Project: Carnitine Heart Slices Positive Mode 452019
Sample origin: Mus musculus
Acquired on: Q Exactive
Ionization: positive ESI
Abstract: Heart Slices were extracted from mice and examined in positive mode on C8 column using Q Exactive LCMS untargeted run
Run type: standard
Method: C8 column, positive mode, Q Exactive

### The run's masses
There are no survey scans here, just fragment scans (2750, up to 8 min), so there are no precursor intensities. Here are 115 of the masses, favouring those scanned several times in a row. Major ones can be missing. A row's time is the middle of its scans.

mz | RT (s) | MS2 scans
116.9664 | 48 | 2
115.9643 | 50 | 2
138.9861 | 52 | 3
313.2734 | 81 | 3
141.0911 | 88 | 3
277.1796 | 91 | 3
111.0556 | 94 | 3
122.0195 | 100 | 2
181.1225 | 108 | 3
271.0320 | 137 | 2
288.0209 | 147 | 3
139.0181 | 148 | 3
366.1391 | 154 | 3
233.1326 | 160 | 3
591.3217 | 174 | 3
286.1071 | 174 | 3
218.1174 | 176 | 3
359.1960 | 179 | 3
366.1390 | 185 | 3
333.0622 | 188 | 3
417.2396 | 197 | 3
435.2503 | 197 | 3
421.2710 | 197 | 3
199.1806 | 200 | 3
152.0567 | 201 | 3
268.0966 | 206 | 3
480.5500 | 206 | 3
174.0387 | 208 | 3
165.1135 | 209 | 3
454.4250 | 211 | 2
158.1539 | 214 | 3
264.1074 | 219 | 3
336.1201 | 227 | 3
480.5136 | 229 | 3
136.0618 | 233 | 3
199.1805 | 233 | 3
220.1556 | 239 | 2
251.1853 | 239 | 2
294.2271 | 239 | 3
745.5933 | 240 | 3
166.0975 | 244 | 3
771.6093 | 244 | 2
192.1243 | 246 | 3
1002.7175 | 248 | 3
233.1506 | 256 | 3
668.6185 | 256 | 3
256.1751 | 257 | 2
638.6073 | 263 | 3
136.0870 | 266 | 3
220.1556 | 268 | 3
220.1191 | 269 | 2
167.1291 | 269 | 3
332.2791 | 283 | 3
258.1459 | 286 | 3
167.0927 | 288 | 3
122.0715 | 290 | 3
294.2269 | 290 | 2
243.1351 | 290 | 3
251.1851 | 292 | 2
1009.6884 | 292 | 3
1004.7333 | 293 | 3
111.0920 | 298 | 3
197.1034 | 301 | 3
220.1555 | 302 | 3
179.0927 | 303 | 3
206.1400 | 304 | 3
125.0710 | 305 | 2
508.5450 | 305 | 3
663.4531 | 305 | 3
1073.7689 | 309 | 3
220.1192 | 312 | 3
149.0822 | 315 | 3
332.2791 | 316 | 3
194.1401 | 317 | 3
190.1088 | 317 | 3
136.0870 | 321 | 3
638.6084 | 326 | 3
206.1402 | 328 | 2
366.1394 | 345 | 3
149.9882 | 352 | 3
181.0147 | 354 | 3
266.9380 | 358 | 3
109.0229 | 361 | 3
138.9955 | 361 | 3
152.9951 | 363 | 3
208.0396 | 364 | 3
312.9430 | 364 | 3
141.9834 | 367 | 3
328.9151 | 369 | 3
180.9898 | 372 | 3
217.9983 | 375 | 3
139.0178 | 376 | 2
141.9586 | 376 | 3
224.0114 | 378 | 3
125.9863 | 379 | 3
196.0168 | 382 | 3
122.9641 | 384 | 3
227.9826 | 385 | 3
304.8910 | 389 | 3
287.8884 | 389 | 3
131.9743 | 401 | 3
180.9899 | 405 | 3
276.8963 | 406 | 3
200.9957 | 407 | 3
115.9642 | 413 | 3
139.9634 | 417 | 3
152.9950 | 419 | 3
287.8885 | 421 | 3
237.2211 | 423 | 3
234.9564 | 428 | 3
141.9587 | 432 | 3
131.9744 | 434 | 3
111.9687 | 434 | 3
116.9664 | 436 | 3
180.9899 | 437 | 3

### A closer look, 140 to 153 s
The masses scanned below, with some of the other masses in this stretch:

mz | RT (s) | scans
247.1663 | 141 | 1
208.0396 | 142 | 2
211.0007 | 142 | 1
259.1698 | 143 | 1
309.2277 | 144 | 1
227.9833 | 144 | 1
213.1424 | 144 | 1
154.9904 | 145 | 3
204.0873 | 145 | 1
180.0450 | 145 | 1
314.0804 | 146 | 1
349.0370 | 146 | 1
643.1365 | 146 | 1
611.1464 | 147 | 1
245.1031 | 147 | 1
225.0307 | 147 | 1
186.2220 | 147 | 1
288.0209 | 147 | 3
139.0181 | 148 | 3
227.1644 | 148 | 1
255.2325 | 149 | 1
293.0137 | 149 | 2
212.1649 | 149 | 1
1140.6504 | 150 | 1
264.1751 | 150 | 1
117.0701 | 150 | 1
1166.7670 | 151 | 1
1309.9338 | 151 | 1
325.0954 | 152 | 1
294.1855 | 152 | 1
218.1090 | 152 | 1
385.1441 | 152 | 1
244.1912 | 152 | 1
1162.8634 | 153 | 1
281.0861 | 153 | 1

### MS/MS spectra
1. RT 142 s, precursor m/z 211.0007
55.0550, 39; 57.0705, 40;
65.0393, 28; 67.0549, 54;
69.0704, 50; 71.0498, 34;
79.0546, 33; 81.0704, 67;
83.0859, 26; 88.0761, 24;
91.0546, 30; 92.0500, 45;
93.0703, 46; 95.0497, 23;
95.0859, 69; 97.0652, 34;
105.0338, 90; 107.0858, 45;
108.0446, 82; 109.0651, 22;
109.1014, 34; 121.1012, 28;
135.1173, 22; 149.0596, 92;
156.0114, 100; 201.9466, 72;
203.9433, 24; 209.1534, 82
No confident formula. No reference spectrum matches.

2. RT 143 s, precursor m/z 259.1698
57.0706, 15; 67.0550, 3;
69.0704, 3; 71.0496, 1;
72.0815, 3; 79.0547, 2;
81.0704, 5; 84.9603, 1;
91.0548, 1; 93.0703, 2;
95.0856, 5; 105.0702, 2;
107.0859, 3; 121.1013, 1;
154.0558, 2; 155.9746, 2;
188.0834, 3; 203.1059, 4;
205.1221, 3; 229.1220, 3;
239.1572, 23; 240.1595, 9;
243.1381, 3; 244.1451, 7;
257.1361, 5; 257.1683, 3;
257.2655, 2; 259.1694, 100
The ion is C17H23O2+.
Peak formulas, by exact mass:
- 57.0706 C4H9+
- 67.0550 C5H7+
- 69.0704 C5H9+
- 71.0496 C4H7O+
- 79.0547 C6H7+
- 81.0704 C6H9+
- 91.0548 C7H7+
- 93.0703 C7H9+
- 95.0856 C7H11+
- 105.0702 C8H9+
- 107.0859 C8H11+
- 121.1013 C9H13+
- 188.0834 C12H12O2+•
- 203.1059 C13H15O2+
- 205.1221 C13H17O2+
- 229.1220 C15H17O2+
- 243.1381 C16H19O2+
- 244.1451 C16H20O2+•
- 259.1694 precursor

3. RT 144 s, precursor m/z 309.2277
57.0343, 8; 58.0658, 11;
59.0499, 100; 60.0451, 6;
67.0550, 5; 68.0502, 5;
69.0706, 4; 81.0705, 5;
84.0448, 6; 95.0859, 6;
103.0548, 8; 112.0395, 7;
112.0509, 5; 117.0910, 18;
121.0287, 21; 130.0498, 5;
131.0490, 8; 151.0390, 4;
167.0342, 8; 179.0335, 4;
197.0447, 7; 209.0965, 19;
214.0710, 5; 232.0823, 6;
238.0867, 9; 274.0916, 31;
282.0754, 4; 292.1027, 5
Tentatively PPG (5), CC(O)COC(C)COC(C)COC(C)COC(C)CO or a related isomer (C15H32O6, [M+H]+). A better scan would help confirm this.
Ranked candidates for C15H32O6 [M+H]+:
- PPG (5), CC(O)COC(C)COC(C)COC(C)COC(C)CO: 30%
- CC(O)COC(C)COCC(C)OCC(C)OCC(C)O: 8%
- something else: 62%
Peak formulas, by exact mass:
- 57.0343 C3H5O+
- 59.0499 C3H7O+
- 67.0550 C5H7+
- 69.0706 C5H9+
- 81.0705 C6H9+
- 95.0859 C7H11+
- 103.0548 C8H7+
- 117.0910 C6H13O2+

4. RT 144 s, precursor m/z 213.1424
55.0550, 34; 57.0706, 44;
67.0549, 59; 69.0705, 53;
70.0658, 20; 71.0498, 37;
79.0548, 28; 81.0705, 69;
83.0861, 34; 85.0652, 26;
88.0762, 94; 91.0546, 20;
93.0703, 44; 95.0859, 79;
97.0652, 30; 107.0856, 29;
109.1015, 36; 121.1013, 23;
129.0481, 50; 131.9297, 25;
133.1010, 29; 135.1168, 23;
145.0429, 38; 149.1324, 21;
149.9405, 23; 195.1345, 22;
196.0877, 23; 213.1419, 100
Fragments with one fitting formula: 149.1324 C11H17+, 135.1168 C10H15+, 121.1013 C9H13+, 109.1015 C8H13+, 107.0856 C8H11+, 95.0859 C7H11+, 93.0703 C7H9+, 83.0861 C6H11+. No confident formula. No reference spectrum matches.

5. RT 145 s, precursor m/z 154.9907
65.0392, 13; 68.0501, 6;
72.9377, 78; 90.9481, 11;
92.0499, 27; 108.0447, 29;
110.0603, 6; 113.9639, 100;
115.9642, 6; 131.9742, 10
Probably not a sample metabolite as such: iron adduct ion, FeC4H7N2O+. A better scan would help confirm this.

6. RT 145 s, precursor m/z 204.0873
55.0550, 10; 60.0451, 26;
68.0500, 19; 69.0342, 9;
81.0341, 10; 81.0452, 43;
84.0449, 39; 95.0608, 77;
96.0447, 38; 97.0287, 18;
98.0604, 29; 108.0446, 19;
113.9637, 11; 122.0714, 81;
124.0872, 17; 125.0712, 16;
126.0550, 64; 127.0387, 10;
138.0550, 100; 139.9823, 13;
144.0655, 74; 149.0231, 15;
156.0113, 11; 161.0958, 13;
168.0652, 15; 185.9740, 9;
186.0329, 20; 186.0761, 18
Best ion formula, uncertain: C8H14NO5+. A better scan would help confirm this.
Peak formulas, by exact mass:
- 55.0550 C4H7+
- 60.0451 C2H6NO+
- 68.0500 C4H6N+
- 69.0342 C4H5O+
- 81.0341 C5H5O+
- 84.0449 C4H6NO+
- 96.0447 C5H6NO+
- 97.0287 C5H5O2+
- 98.0604 C5H8NO+
- 108.0446 C6H6NO+
- 126.0550 C6H8NO2+
- 127.0387 C6H7O3+
- 138.0550 C7H8NO2+
- 144.0655 C6H10NO3+
- 168.0652 C8H10NO3+
- 186.0761 C8H12NO4+

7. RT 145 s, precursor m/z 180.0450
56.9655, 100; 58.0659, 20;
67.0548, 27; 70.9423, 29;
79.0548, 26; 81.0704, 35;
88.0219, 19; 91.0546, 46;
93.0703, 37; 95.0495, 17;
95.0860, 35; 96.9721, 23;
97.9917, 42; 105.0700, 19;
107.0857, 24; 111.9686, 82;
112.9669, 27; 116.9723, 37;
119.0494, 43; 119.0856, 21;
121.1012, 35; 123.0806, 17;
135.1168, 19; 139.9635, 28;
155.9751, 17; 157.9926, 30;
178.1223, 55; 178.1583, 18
Fragments with one fitting formula: 105.0700 C8H9+. No confident formula. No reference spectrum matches.

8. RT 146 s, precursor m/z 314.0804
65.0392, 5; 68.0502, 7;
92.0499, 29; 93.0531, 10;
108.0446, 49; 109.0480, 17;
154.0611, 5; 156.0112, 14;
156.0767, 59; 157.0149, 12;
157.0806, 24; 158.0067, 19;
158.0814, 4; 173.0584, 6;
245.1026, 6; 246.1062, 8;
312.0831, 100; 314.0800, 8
Fragments with one fitting formula: 156.0767 C6H10N3O2+, 108.0446 C6H6NO+, 92.0499 C6H6N+. No confident formula. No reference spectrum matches.

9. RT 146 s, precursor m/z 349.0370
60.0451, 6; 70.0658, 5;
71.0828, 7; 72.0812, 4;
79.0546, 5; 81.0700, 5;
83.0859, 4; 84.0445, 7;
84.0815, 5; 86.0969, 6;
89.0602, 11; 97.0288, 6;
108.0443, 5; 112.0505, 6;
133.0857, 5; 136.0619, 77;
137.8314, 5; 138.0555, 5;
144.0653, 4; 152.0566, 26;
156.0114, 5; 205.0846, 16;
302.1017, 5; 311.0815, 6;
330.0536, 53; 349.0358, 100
Best ion formula, uncertain: C12H14KN4O4S+. A better scan would help confirm this.

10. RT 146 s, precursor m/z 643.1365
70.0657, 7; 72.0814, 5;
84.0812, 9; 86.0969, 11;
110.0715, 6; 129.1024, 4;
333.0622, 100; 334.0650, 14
Best ion formula, uncertain: C24H28N8NaO8S2+.
Peak formulas, by exact mass:
- 70.0657 C4H8N+
- 72.0814 C4H10N+
- 84.0812 C5H10N+
- 86.0969 C5H12N+
- 110.0715 C5H8N3+
- 129.1024 C6H13N2O+

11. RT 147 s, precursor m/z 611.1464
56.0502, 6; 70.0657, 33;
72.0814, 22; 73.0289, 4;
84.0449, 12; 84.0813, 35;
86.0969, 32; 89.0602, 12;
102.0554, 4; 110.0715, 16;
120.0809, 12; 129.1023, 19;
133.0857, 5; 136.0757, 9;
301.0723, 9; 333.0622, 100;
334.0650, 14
Fragments with one fitting formula: 136.0757 C8H10NO+, 129.1023 C6H13N2O+, 120.0809 C8H10N+, 110.0715 C5H8N3+, 89.0602 C4H9O2+, 86.0969 C5H12N+, 84.0813 C5H10N+, 84.0449 C4H6NO+. Possible markers: 110.0715 (histidine immonium), 86.0969 (leucine or isoleucine immonium), 84.0813 (lysine or pipecolate immonium). No confident formula. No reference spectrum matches.

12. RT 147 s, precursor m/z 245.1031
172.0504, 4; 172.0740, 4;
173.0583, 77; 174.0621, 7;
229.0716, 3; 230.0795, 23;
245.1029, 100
Ion C12H13N4O2+, likely [M+H]+ of C12H12N4O2; structure open.
Peak formulas, by exact mass:
- 172.0504 C9H6N3O+
- 173.0583 C9H7N3O+•
- 229.0716 C11H9N4O2+
- 230.0795 C11H10N4O2+•
- 245.1029 precursor

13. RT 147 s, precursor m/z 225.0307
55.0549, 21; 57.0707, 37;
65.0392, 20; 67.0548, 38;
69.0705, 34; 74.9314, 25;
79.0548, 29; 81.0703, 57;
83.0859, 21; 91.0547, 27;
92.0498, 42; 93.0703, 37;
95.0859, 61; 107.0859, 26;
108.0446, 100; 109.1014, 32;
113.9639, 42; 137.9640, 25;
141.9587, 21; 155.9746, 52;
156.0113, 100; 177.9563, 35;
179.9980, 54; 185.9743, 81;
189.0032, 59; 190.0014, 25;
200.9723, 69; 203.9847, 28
Best ion formula, uncertain: C7H10N2NaO3S+. This spectrum alone may not be enough to confirm it.
Ranked candidates for C7H10N2O3S [M+Na]+:
- 4-amino-N-methoxybenzenesulfonamide, CONS(=O)(=O)c1ccc(N)cc1: 9%
- 4-amino-N-hydroxy-N-methylbenzenesulfonamide, CN(O)S(=O)(=O)c1ccc(N)cc1: 6%
- something else: 85%
Peak formulas, by exact mass:
- 55.0549 C4H7+
- 57.0707 C4H9+
- 65.0392 C5H5+
- 67.0548 C5H7+
- 69.0705 C5H9+
- 79.0548 C6H7+
- 81.0703 C6H9+
- 91.0547 C7H7+
- 92.0498 C6H6N+
- 93.0703 C7H9+
- 108.0446 C6H6NO+
- 113.9639 C3NO2S+
- 141.9587 C4NO3S+
- 156.0113 C6H6NO2S+

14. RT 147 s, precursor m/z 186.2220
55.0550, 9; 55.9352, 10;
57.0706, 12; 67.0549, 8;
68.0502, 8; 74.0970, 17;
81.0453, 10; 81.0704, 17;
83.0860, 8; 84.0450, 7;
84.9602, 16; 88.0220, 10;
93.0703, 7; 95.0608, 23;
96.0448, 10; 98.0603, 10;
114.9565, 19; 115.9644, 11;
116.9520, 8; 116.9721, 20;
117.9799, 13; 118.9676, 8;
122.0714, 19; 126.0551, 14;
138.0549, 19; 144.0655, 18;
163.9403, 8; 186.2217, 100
Best ion formula, uncertain: C12H28N+. A better scan would help confirm this. Much of the strong signal is not assigned to this ion.

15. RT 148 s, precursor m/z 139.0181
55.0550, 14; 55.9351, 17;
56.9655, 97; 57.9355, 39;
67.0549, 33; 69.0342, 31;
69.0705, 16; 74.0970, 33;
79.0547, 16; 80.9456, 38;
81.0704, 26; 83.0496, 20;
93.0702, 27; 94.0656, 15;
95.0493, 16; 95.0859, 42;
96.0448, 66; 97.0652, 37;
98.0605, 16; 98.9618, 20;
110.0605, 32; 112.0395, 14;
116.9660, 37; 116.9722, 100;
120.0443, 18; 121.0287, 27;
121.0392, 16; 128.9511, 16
Reads as inorganic or metal-containing ion. A better scan would help confirm this.

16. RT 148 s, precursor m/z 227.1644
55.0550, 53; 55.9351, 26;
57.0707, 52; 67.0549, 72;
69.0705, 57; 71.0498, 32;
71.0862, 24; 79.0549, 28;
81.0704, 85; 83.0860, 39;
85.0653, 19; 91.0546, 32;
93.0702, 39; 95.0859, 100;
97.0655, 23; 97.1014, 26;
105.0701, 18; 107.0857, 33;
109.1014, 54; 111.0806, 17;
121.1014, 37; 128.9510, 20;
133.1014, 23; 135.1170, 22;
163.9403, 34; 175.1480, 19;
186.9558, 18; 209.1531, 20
Neutral losses: H2O to 209.1531. Fragments with one fitting formula: 135.1170 C10H15+, 121.1014 C9H13+, 111.0806 C7H11O+, 109.1014 C8H13+, 107.0857 C8H11+, 97.1014 C7H13+, 95.0859 C7H11+, 93.0702 C7H9+, 85.0653 C5H9O+, 83.0860 C6H11+, 81.0704 C6H9+. No confident formula. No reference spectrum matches.

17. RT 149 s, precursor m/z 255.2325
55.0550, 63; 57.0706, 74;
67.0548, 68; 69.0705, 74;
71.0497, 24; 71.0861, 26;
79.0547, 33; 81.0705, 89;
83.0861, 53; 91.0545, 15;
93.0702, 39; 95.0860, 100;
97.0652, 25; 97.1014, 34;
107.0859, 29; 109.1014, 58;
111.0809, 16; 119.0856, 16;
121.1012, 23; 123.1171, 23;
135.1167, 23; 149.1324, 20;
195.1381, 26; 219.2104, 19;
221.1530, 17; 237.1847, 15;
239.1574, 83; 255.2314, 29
The ion is C16H31O2+.
Peak formulas, by exact mass:
- 55.0550 C4H7+
- 57.0706 C4H9+
- 67.0548 C5H7+
- 69.0705 C5H9+
- 71.0497 C4H7O+
- 71.0861 C5H11+
- 79.0547 C6H7+
- 81.0705 C6H9+
- 83.0861 C6H11+
- 91.0545 C7H7+
- 93.0702 C7H9+
- 95.0860 C7H11+
- 97.0652 C6H9O+
- 97.1014 C7H13+
- 107.0859 C8H11+
- 109.1014 C8H13+
- 111.0809 C7H11O+
- 119.0856 C9H11+
- 121.1012 C9H13+
- 123.1171 C9H15+
- 135.1167 C10H15+
- 219.2104 C16H27+
- 255.2314 precursor

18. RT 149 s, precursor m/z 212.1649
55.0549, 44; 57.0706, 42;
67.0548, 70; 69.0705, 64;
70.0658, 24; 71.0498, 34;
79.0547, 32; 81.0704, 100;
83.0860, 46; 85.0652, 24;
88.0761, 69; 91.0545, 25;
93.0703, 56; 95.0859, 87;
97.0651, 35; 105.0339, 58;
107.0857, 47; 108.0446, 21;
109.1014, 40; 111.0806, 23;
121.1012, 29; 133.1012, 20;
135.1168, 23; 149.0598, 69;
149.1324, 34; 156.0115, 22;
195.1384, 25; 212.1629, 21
The ion is C12H22NO2+.
Peak formulas, by exact mass:
- 55.0549 C4H7+
- 57.0706 C4H9+
- 67.0548 C5H7+
- 69.0705 C5H9+
- 71.0498 C4H7O+
- 79.0547 C6H7+
- 81.0704 C6H9+
- 83.0860 C6H11+
- 85.0652 C5H9O+
- 91.0545 C7H7+
- 93.0703 C7H9+
- 95.0859 C7H11+
- 97.0651 C6H9O+
- 105.0339 C7H5O+
- 107.0857 C8H11+
- 109.1014 C8H13+
- 111.0806 C7H11O+
- 121.1012 C9H13+
- 133.1012 C10H13+
- 135.1168 C10H15+
- 149.1324 C11H17+
- 195.1384 C12H19O2+
- 212.1629 precursor

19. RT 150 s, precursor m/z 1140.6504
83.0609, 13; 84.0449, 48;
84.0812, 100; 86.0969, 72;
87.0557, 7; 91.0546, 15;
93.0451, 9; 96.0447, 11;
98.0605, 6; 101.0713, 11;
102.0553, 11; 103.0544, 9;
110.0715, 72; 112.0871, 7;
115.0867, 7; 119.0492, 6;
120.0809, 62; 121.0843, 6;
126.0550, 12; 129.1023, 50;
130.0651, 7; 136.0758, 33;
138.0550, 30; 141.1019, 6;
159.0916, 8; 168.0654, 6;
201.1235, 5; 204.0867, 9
Fragments with one fitting formula: 168.0654 C8H10NO3+, 159.0916 C10H11N2+, 141.1019 C7H13N2O+, 138.0550 C7H8NO2+, 136.0758 C8H10NO+, 130.0651 C9H8N+, 129.1023 C6H13N2O+, 126.0550 C6H8NO2+, 120.0809 C8H10N+, 115.0867 C5H11N2O+, 112.0871 C5H10N3+, 110.0715 C5H8N3+, 103.0544 C8H7+, 102.0553 C4H8NO2+, 101.0713 C4H9N2O+, 98.0605 C5H8NO+, 96.0447 C5H6NO+, 93.0451 C5H5N2+, 91.0546 C7H7+, 87.0557 C3H7N2O+, 86.0969 C5H12N+, 84.0812 C5H10N+, 84.0449 C4H6NO+, 83.0609 C4H7N2+. Possible markers: 136.0758 (tyrosine immonium), 120.0809 (phenylalanine immonium), 110.0715 (histidine immonium). No confident formula. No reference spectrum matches.

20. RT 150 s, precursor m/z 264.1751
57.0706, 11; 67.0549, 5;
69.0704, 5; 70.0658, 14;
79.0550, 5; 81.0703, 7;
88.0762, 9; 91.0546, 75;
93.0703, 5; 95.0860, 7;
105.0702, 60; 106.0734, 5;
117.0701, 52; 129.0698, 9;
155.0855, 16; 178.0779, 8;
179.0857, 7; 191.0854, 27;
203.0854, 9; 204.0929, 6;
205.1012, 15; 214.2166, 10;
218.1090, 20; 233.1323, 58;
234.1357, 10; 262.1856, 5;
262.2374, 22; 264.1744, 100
[M+H]+ of C19H21N, probably Nortriptyline, CNCCC=C1c2ccccc2CCc2ccccc21. Likely class: Dibenzocycloheptenes.
Ranked candidates for C19H21N [M+H]+:
- Nortriptyline, CNCCC=C1c2ccccc2CCc2ccccc21: 72%
- something else: 28%
Peak formulas, by exact mass:
- 57.0706 C4H9+
- 67.0549 C5H7+
- 69.0704 C5H9+
- 70.0658 C4H8N+
- 79.0550 C6H7+
- 81.0703 C6H9+
- 91.0546 C7H7+ benzyl/tropylium
- 93.0703 C7H9+
- 95.0860 C7H11+
- 105.0702 C8H9+
- 117.0701 C9H9+
- 129.0698 C10H9+
- 155.0855 C12H11+
- 178.0779 C14H10+•
- 179.0857 C14H11+
- 191.0854 C15H11+
- 205.1012 C16H13+
- 218.1090 C17H14+•
- 233.1323 C18H17+
- 264.1744 precursor

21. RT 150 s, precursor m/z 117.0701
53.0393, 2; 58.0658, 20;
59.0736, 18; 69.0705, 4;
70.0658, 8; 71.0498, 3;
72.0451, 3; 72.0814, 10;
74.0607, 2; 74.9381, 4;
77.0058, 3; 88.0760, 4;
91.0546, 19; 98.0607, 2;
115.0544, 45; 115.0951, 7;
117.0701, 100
Fragments with one fitting formula: 115.0544 C9H7+, 91.0546 C7H7+. Possible markers: 91.0546 (benzyl or tropylium). No confident formula. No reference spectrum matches.

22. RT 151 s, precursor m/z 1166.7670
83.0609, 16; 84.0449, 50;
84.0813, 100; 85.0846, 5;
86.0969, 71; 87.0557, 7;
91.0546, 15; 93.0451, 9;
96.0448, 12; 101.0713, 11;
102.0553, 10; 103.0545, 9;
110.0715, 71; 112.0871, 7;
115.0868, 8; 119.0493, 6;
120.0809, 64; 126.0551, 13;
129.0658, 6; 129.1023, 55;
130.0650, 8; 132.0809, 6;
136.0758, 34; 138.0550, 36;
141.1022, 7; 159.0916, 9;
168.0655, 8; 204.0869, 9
Fragments with one fitting formula: 168.0655 C8H10NO3+, 159.0916 C10H11N2+, 141.1022 C7H13N2O+, 138.0550 C7H8NO2+, 136.0758 C8H10NO+, 132.0809 C9H10N+, 130.0650 C9H8N+, 129.1023 C6H13N2O+, 129.0658 C5H9N2O2+, 126.0551 C6H8NO2+, 120.0809 C8H10N+, 115.0868 C5H11N2O+, 112.0871 C5H10N3+, 110.0715 C5H8N3+, 103.0545 C8H7+, 102.0553 C4H8NO2+, 101.0713 C4H9N2O+, 96.0448 C5H6NO+, 93.0451 C5H5N2+, 91.0546 C7H7+, 87.0557 C3H7N2O+, 86.0969 C5H12N+, 84.0813 C5H10N+, 84.0449 C4H6NO+, 83.0609 C4H7N2+. Possible markers: 136.0758 (tyrosine immonium), 120.0809 (phenylalanine immonium), 110.0715 (histidine immonium). No confident formula. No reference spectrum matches.

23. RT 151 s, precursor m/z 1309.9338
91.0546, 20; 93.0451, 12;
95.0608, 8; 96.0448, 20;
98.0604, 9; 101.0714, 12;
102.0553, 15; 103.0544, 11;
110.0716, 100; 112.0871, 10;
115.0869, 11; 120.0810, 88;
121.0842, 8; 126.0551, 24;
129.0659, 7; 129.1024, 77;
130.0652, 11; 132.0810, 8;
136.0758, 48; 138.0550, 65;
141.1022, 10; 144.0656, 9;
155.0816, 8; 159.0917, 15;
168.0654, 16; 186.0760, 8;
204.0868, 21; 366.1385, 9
Fragments with one fitting formula: 168.0654 C8H10NO3+, 159.0917 C10H11N2+, 155.0816 C7H11N2O2+, 144.0656 C6H10NO3+, 141.1022 C7H13N2O+, 138.0550 C7H8NO2+, 136.0758 C8H10NO+, 132.0810 C9H10N+, 130.0652 C9H8N+, 129.1024 C6H13N2O+, 129.0659 C5H9N2O2+, 126.0551 C6H8NO2+, 120.0810 C8H10N+, 115.0869 C5H11N2O+, 112.0871 C5H10N3+, 110.0716 C5H8N3+, 103.0544 C8H7+, 102.0553 C4H8NO2+, 101.0714 C4H9N2O+, 98.0604 C5H8NO+, 96.0448 C5H6NO+, 95.0608 C5H7N2+, 93.0451 C5H5N2+, 91.0546 C7H7+. Possible markers: 136.0758 (tyrosine immonium), 120.0810 (phenylalanine immonium), 110.0716 (histidine immonium). No confident formula. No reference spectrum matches.

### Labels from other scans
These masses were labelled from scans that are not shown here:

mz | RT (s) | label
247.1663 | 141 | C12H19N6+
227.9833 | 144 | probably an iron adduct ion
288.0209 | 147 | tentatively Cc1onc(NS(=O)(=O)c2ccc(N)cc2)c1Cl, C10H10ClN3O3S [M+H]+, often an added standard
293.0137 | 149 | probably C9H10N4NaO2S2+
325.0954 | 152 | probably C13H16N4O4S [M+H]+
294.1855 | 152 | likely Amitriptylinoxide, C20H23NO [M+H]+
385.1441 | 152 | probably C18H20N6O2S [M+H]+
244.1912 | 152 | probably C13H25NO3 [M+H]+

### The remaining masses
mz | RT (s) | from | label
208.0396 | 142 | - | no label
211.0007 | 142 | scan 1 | no label
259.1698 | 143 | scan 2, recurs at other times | C17H23O2+ (perhaps background, or a peak's tail)
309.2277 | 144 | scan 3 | tentatively PPG (5) or an isomer, C15H32O6 [M+H]+, usually a lab contaminant
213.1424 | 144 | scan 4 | no label
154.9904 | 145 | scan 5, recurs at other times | probably an iron adduct ion (perhaps background, or a peak's tail)
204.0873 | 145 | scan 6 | tentatively C8H14NO5+
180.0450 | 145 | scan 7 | no label
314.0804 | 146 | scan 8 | no label
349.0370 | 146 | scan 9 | tentatively C12H14KN4O4S+
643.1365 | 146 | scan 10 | tentatively C24H28N8NaO8S2+
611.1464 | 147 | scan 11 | no label
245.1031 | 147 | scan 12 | probably C12H12N4O2 [M+H]+
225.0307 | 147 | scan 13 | tentatively C7H10N2NaO3S+
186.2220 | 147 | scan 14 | tentatively C12H28N+ (the spectrum may be mixed)
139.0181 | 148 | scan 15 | probably an inorganic or metal-containing ion
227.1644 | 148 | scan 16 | no label
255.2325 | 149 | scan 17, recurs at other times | C16H31O2+ (perhaps background, or a peak's tail)
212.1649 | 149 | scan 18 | C12H22NO2+
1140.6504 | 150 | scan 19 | no label
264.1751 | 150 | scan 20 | likely Nortriptyline, C19H21N [M+H]+
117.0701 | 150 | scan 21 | no label
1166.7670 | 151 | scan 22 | no label
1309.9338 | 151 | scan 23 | no label
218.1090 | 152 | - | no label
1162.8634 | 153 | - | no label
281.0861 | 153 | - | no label